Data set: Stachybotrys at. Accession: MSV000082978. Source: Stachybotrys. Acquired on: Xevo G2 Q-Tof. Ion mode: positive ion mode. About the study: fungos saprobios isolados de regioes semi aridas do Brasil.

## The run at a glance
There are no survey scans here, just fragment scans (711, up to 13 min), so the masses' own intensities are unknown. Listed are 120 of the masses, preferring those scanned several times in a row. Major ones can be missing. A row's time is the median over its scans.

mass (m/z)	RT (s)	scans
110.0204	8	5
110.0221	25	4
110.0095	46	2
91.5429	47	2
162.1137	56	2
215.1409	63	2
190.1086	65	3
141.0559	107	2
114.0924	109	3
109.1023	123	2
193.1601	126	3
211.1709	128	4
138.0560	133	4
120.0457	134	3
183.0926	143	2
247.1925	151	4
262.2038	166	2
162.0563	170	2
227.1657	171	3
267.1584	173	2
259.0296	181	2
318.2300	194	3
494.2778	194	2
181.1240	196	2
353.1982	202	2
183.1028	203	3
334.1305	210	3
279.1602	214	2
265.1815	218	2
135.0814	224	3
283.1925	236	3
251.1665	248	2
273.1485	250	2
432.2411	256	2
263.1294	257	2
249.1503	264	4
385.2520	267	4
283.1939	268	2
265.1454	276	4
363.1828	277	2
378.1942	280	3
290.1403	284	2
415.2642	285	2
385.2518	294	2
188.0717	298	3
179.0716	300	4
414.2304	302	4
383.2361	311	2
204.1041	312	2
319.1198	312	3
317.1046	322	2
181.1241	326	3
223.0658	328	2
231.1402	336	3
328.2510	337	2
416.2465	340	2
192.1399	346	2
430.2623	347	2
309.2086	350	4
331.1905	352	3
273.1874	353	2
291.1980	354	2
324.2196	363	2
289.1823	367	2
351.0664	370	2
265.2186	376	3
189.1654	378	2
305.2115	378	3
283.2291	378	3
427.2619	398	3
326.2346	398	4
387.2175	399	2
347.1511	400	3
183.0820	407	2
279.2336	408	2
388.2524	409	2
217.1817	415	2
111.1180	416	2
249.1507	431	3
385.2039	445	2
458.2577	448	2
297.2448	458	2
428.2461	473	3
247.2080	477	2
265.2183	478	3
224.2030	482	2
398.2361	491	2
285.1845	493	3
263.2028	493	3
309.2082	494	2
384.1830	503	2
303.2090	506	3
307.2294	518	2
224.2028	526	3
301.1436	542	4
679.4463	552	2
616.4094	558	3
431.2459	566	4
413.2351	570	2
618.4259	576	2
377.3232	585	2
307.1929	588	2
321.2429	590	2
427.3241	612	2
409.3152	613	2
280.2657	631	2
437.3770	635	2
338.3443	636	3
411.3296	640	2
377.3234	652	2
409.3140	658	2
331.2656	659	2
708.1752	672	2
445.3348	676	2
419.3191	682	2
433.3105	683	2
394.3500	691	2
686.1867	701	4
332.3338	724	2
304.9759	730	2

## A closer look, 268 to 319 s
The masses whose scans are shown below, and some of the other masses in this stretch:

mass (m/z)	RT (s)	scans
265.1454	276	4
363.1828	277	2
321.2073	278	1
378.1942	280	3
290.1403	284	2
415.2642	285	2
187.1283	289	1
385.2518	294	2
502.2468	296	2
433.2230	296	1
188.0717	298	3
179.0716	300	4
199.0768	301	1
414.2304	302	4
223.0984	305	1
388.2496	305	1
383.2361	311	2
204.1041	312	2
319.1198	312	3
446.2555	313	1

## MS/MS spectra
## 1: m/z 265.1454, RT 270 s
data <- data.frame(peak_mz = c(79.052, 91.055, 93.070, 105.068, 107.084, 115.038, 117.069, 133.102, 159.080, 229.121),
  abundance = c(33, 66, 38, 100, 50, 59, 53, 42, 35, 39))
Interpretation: Composition C15H21O4+; not identified further.

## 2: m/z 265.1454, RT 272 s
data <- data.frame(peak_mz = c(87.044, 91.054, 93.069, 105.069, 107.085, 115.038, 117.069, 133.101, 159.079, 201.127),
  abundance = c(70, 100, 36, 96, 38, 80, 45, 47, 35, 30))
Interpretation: Composition C15H21O4+; not identified further.
Fragment ions: 87.044: C4H7O2+ (C11H14O2 lost); 91.054: C7H7+ (C8H14O4 lost); 93.069: C7H9+ (C8H12O4 lost); 105.069: C8H9+ (C7H12O4 lost); 107.085: C8H11+ (C7H10O4 lost); 117.069: C9H9+ (C6H12O4 lost); 133.101: C10H13+ (C5H8O4 lost); 159.079: C11H11O+ (C4H10O3 lost); 201.127: C14H17O+ (CH2O2 + H2O lost)

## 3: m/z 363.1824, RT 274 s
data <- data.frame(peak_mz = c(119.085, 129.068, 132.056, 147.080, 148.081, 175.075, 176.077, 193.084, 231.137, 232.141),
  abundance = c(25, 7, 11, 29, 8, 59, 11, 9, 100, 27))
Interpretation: Composition C20H27O6+; not identified further.
Fragment ions: 119.085: C9H11+; 132.056: C9H8O+•; 147.080: C10H11O+; 175.075: C11H11O2+ (C9H16O4 lost); 231.137: C15H19O2+ (C5H8O4 lost)

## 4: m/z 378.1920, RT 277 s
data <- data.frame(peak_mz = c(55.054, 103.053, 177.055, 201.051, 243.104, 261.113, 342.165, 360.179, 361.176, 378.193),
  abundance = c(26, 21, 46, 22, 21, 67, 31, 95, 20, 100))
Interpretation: C20H28NO6+; most likely C20H27NO6 as [M+H]+. No structure assigned. This scan alone may not settle the call.
Fragment ions: 55.054: C4H7+; 103.053: C8H7+; 177.055: C10H9O3+; 243.104: C18H13N+•; 261.113: C15H17O4+ (C5H11NO2 lost); 360.179: C20H26NO5+ (H2O lost); 378.193: precursor

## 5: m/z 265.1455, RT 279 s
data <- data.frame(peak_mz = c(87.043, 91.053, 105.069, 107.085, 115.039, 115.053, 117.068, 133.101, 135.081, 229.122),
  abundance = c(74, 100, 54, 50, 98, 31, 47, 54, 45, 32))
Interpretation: Composition C15H21O4+; not identified further.
Fragment ions: 87.043: C4H7O2+ (C11H14O2 lost); 91.053: C7H7+ (C8H14O4 lost); 105.069: C8H9+ (C7H12O4 lost); 107.085: C8H11+ (C7H10O4 lost); 115.039: C5H7O3+ (C10H14O lost); 133.101: C10H13+ (C5H8O4 lost); 229.122: C15H17O2+ (2 H2O lost)

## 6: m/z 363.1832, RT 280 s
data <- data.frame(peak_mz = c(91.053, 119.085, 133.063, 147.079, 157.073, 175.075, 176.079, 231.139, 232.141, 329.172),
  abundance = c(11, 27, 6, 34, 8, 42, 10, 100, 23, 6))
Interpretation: Composition C20H27O6+; not identified further. This scan alone may not settle the call.
Fragment ions: 91.053: C7H7+; 119.085: C9H11+; 175.075: C11H11O2+ (C9H16O4 lost); 231.139: C15H19O2+ (C5H8O4 lost)

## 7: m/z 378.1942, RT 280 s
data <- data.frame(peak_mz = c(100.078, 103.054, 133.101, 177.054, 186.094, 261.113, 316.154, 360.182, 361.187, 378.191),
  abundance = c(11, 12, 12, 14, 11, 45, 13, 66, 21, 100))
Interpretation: C20H28NO6+; most likely C20H27NO6 as [M+H]+. No structure assigned.
Fragment ions: 103.054: C8H7+; 133.101: C10H13+; 177.054: C10H9O3+; 261.113: C15H17O4+ (C5H11NO2 lost); 316.154: C18H22NO4+ (C2H6O2 lost); 360.182: C20H26NO5+ (H2O lost); 378.191: precursor

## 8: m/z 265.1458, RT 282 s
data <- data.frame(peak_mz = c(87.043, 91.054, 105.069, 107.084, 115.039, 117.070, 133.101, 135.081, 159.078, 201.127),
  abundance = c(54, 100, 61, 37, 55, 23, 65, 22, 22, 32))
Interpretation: Composition C15H21O4+; not identified further.
Fragment ions: 87.043: C4H7O2+ (C11H14O2 lost); 91.054: C7H7+ (C8H14O4 lost); 105.069: C8H9+ (C7H12O4 lost); 107.084: C8H11+ (C7H10O4 lost); 115.039: C5H7O3+ (C10H14O lost); 117.070: C9H9+ (C6H12O4 lost); 133.101: C10H13+ (C5H8O4 lost); 135.081: C9H11O+ (C6H10O3 lost); 201.127: C14H17O+ (CH2O2 + H2O lost)

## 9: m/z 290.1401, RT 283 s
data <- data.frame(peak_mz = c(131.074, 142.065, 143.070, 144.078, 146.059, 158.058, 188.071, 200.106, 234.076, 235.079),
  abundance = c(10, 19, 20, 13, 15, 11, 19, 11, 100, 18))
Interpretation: C16H20NO4+; most likely C16H19NO4 as [M+H]+. No structure assigned.
Fragment ions: 142.065: C10H8N+ (C6H12O4 lost); 143.070: C7H11O3+ (C9H9NO lost); 188.071: C11H10NO2+ (C5H10O2 lost); 200.106: C13H14NO+ (C3H6O3 lost); 234.076: C12H12NO4+ (C4H8 lost)

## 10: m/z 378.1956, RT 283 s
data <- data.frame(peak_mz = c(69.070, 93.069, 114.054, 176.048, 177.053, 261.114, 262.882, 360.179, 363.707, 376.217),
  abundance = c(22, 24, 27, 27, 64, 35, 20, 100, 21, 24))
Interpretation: Low-mass fragments fit 114.054 C5H8NO2+, 93.069 C7H9+, 69.070 C5H9+.

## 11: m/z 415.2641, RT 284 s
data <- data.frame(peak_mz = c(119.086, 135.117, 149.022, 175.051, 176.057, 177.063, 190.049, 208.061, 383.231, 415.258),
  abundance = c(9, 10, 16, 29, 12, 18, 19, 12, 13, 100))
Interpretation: Low-mass fragments fit 135.117 C10H15+, 119.086 C9H11+.

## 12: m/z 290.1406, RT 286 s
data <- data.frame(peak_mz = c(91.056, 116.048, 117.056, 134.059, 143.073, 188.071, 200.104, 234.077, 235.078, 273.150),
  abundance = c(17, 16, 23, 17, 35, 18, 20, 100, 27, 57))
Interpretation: C16H20NO4+; most likely C16H19NO4 as [M+H]+. No structure assigned.
Possible structures for C16H19NO4 [M+H]+ (probability): CC(C)(C)OC(=O)Cc1ccc2c(n1)C1(CC1)COC2=O, p=0.10; something else, p=0.90
Fragment ions: 134.059: C8H8NO+ (C8H12O3 lost); 143.073: C10H9N+•; 188.071: C11H10NO2+ (C5H10O2 lost); 234.077: C12H12NO4+ (C4H8 lost)

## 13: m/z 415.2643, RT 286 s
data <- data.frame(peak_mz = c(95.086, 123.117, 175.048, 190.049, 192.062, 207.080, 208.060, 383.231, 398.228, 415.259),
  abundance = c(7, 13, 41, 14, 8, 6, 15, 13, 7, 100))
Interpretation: Low-mass fragments fit 123.117 C9H15+, 95.086 C7H11+.

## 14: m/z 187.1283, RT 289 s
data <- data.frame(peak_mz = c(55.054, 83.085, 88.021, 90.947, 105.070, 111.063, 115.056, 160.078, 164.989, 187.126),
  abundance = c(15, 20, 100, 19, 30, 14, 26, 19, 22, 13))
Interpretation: Tentative composition C9H19N2S+. The call may need more than this one scan. Much of the strong signal is not assigned to this ion.

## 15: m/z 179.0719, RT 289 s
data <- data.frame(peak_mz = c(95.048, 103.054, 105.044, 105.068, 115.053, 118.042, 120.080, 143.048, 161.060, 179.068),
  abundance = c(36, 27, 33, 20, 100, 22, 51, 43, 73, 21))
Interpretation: Losses from the precursor: H2O to 161.060, 2 H2O to 143.048, CH2O2 + H2O to 115.053. Low-mass fragments fit 103.054 C8H7+.

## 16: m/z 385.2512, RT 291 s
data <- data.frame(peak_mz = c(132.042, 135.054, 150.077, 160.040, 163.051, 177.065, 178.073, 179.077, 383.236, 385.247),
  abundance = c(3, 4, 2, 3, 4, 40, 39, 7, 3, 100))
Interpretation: C23H33N2O3+; most likely C23H32N2O3 as [M+H]+. No structure assigned. Class: Isoindoles and derivatives.
Possible structures for C23H32N2O3 [M+H]+ (probability): CC1CCC2C(C)(C)C(O)CCC2(C)C12Cc1c(O)cc3c(c1O2)CNC3=N, p=0.20; CC1CCC2C(C)(C)C(O)CCC2(C)C12Cc1c(O)cc3c(c1O2)C(N)=NC3, p=0.18; something else, p=0.62
Fragment ions: 135.054: C7H7N2O+; 177.065: C9H9N2O2+; 178.073: C9H10N2O2+•; 385.247: precursor

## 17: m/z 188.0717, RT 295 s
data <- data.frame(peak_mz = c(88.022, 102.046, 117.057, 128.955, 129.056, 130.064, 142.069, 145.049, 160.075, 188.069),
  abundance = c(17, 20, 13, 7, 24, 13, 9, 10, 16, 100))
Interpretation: Tentative composition C11H10NO2+.

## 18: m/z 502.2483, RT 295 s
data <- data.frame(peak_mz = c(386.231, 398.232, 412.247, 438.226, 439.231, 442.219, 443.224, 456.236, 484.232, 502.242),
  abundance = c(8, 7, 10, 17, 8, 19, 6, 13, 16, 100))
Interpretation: Tentative composition C27H36NO8+.
Fragment ions: 386.231: C23H32NO4+ (C4H4O4 lost); 398.232: C24H32NO4+ (C3H4O4 lost); 412.247: C25H34NO4+ (C2H2O4 lost); 438.226: C26H32NO5+ (CH2O2 + H2O lost); 442.219: C25H32NO6+ (C2H4O2 lost); 456.236: C26H34NO6+ (CH2O2 lost); 484.232: C27H34NO7+ (H2O lost)

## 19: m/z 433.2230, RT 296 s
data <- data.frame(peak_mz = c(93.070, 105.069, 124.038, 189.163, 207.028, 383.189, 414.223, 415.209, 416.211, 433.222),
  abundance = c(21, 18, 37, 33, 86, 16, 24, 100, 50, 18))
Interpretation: Tentative composition C22H34NaO7+.
Fragment ions: 93.070: C7H9+; 105.069: C8H9+; 189.163: C14H21+; 207.028: C10H7O5+; 415.209: C22H32NaO6+ (H2O lost); 433.222: precursor

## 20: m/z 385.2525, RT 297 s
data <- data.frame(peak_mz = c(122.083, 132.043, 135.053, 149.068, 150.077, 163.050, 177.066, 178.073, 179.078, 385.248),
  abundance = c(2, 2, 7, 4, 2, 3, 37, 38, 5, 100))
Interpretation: Tentative composition C23H33N2O3+. This ion alone may not settle the call.
Fragment ions: 163.050: C8H7N2O2+; 177.066: C9H9N2O2+; 178.073: C9H10N2O2+•; 385.248: precursor

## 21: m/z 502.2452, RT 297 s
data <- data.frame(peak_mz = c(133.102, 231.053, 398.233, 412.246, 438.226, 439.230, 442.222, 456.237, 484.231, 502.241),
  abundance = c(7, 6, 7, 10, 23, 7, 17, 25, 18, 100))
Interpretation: Tentative composition C27H36NO8+. This scan alone may not settle the call.
Fragment ions: 133.102: C10H13+; 231.053: C12H9NO4+•; 398.233: C24H32NO4+ (C3H4O4 lost); 412.246: C25H34NO4+ (C2H2O4 lost); 438.226: C26H32NO5+ (CH2O2 + H2O lost); 442.222: C25H32NO6+ (C2H4O2 lost); 456.237: C26H34NO6+ (CH2O2 lost); 484.231: C27H34NO7+ (H2O lost); 502.241: precursor

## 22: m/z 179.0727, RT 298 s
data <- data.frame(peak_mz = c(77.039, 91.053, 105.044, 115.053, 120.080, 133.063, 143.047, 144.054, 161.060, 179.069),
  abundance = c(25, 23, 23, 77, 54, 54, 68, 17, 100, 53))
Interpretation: Losses from the precursor: H2O to 161.060. Low-mass fragments fit 77.039 C6H5+.

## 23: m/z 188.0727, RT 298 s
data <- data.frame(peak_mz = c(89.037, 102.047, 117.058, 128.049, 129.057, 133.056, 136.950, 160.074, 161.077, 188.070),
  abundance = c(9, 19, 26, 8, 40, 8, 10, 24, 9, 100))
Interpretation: Composition C11H10NO2+; not identified further.
Fragment ions: 102.047: C8H6+•; 117.058: C8H7N+•; 128.049: C9H6N+ (C2H4O2 lost); 129.057: C9H7N+•; 160.074: C10H10NO+ (CO lost); 188.070: precursor

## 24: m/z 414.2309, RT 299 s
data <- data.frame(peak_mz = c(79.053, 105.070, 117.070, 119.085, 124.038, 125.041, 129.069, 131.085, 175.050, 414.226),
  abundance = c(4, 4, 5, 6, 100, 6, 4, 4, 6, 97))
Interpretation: Tentative composition C24H32NO5+.
Fragment ions: 79.053: C6H7+; 117.070: C9H9+; 119.085: C9H11+; 124.038: C6H6NO2+; 129.069: C10H9+; 131.085: C10H11+; 414.226: precursor

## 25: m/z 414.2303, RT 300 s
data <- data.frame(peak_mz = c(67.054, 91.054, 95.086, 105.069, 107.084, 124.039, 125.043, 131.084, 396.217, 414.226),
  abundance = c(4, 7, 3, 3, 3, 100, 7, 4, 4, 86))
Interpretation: Tentative composition C24H32NO5+.
Fragment ions: 91.054: C7H7+; 124.039: C6H6NO2+; 396.217: C24H30NO4+ (H2O lost); 414.226: precursor

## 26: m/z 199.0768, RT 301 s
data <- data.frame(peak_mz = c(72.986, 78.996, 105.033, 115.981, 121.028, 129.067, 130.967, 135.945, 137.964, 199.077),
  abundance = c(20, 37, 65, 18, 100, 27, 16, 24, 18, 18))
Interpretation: C13H11O2+; most likely C13H10O2 as [M+H]+. No structure assigned. Much of the strong signal is not assigned to this ion.

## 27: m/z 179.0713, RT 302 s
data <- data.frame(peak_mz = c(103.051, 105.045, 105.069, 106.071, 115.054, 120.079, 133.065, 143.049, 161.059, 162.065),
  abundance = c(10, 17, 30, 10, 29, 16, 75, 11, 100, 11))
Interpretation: Composition C10H11O3+; not identified further.
Fragment ions: 105.069: C8H9+ (C2H2O3 lost); 115.054: C9H7+ (CH2O2 + H2O lost); 133.065: C9H9O+ (CH2O2 lost); 143.049: C10H7O+ (2 H2O lost); 161.059: C10H9O2+ (H2O lost)

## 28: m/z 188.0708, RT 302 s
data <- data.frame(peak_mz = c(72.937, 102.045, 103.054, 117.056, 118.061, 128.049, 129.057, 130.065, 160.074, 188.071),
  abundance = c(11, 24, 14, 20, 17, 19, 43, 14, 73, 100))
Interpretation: Tentative composition C11H10NO2+. This scan alone may not settle the call.
Fragment ions: 102.045: C8H6+•; 103.054: C8H7+ (C3H3NO2 lost); 117.056: C8H7N+•; 128.049: C9H6N+ (C2H4O2 lost); 129.057: C9H7N+•; 130.065: C9H8N+ (C2H2O2 lost); 160.074: C10H10NO+ (CO lost); 188.071: precursor

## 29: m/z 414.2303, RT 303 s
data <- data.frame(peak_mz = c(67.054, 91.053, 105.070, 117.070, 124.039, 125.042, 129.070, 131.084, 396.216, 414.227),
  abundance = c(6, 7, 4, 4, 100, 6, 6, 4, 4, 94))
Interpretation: Tentative composition C24H32NO5+.
Fragment ions: 67.054: C5H7+; 91.053: C7H7+; 117.070: C9H9+; 124.039: C6H6NO2+; 129.070: C10H9+; 414.227: precursor

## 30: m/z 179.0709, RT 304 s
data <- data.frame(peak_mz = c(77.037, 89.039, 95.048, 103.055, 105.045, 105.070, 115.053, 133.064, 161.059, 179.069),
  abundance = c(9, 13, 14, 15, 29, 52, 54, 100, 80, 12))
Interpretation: C10H11O3+; most likely C10H10O3 as [M+H]+. No structure assigned.
Fragment ions: 89.039: C7H5+ (C3H6O3 lost); 95.048: C6H7O+ (C4H4O2 lost); 103.055: C8H7+ (C2H4O3 lost); 105.070: C8H9+ (C2H2O3 lost); 115.053: C9H7+ (CH2O2 + H2O lost); 133.064: C9H9O+ (CH2O2 lost); 161.059: C10H9O2+ (H2O lost); 179.069: precursor

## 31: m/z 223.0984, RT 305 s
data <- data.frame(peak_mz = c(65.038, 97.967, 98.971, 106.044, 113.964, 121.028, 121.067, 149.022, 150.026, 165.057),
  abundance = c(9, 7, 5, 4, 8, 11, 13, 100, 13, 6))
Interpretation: C12H15O4+; most likely C12H14O4 as [M+H]+. No structure assigned. Class: Benzene and substituted derivatives.
Possible structures for C12H14O4 [M+H]+ (probability): Monobutyl phthalate, CCCCOC(=O)c1ccccc1C(=O)O, p=0.25; Diethyl phthalate, CCOC(=O)c1ccccc1C(=O)OCC, p=0.20; something else, p=0.55
Fragment ions: 65.038: C5H5+ (C7H10O4 lost); 121.028: C7H5O2+ (C5H10O2 lost); 149.022: C8H5O3+ (C4H10O lost)

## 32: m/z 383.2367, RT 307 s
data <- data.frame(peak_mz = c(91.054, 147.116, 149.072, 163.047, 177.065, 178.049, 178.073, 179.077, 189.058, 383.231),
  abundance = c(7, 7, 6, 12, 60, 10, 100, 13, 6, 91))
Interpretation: C23H31N2O3+; most likely C23H30N2O3 as [M+H]+. No structure assigned.
Fragment ions: 91.054: C7H7+; 147.116: C11H15+; 177.065: C9H9N2O2+; 178.049: C9H8NO3+; 178.073: C9H10N2O2+•; 383.231: precursor

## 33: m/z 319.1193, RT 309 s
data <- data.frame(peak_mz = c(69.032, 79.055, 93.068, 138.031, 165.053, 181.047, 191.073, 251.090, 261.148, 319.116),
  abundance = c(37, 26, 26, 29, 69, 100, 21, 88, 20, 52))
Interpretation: Composition C17H19O6+; not identified further. This scan alone may not settle the call. Much of the strong signal is not assigned to this ion.

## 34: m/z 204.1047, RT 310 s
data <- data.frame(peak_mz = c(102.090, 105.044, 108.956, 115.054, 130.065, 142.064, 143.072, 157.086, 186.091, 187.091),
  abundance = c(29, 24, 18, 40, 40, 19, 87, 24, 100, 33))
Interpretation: C12H14NO2+; most likely C12H13NO2 as [M+H]+. No structure assigned.

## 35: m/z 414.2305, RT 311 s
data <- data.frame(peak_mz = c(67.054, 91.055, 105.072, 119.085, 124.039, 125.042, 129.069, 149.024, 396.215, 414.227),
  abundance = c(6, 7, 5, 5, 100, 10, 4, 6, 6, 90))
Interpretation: Tentative composition C24H32NO5+.
Fragment ions: 67.054: C5H7+; 91.055: C7H7+; 119.085: C9H11+; 124.039: C6H6NO2+; 129.069: C10H9+; 396.215: C24H30NO4+ (H2O lost); 414.227: precursor

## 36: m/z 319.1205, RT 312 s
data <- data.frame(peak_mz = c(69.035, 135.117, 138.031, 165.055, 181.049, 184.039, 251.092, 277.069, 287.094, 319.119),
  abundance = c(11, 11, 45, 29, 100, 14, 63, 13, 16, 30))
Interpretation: [M+H]+ of C17H18O6, probably Dechlorogriseofulvin, COC1=CC(=O)CC(C)C12Oc1cc(OC)cc(OC)c1C2=O.
Possible structures for C17H18O6 [M+H]+ (probability): Dechlorogriseofulvin, COC1=CC(=O)CC(C)C12Oc1cc(OC)cc(OC)c1C2=O, p=0.83; COC1=CC(=O)C2(Oc3cc(OC)cc(OC)c3C2=O)C(C)C1, p=0.08; something else, p=0.09
Fragment ions: 135.117: C10H15+ (C7H4O6 lost); 138.031: C7H6O3+•; 165.055: C9H9O3+ (C8H10O3 lost); 181.049: C9H9O4+ (C8H10O2 lost); 251.092: C13H15O5+ (C4H4O lost); 277.069: C14H13O6+ (C3H6 lost); 319.119: precursor

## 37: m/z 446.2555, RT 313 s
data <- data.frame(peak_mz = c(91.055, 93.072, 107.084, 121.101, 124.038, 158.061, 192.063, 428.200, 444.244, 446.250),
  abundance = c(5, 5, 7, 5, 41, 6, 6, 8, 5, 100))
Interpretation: Low-mass fragments fit 121.101 C9H13+, 91.055 C7H7+.

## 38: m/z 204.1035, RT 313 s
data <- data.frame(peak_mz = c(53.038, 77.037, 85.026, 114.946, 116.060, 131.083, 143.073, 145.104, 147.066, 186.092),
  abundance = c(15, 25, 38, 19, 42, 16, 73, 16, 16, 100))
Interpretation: C12H14NO2+; most likely C12H13NO2 as [M+H]+. No structure assigned. Much of the strong signal is not assigned to this ion.

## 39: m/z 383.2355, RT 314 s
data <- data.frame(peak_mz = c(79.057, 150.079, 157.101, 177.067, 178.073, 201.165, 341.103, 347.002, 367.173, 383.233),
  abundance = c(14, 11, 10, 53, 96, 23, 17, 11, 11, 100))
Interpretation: Composition C23H31N2O3+; not identified further. This scan alone may not settle the call.

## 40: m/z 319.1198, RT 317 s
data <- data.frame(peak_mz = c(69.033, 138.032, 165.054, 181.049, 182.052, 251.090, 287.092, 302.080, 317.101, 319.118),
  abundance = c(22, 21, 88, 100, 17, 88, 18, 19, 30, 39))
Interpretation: Level 3: C17H18O6 | [M+H]+ | Dechlorogriseofulvin or isomer | COC1=CC(=O)CC(C)C12Oc1cc(OC)cc(OC)c1C2=O.
Fragment ions: 138.032: C7H6O3+•; 165.054: C9H9O3+ (C8H10O3 lost); 181.049: C9H9O4+ (C8H10O2 lost); 251.090: C13H15O5+ (C4H4O lost); 287.092: C16H15O5+ (CH4O lost); 319.118: precursor

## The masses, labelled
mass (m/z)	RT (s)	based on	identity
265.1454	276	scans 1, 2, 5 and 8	probably C15H21O4+
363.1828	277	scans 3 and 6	C20H27O6+
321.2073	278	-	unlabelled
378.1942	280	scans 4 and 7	probably C20H27NO6 [M+H]+
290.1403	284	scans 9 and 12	probably C16H19NO4 [M+H]+
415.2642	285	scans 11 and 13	unlabelled
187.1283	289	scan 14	tentatively C9H19N2S+ (the spectrum may be mixed)
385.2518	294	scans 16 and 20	probably C23H32N2O3 [M+H]+
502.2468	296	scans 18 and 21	tentatively C27H36NO8+
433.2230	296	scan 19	tentatively C22H34NaO7+
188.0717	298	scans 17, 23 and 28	tentatively C11H10NO2+
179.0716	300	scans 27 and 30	probably C10H10O3 [M+H]+
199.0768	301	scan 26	probably C13H10O2 [M+H]+ (the spectrum may be mixed)
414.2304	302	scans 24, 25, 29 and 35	tentatively C24H32NO5+
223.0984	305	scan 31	probably C12H14O4 [M+H]+
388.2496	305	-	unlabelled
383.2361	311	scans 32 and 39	probably C23H30N2O3 [M+H]+
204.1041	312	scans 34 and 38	probably C12H13NO2 [M+H]+
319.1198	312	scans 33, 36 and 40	likely Dechlorogriseofulvin, C17H18O6 [M+H]+
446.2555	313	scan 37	unlabelled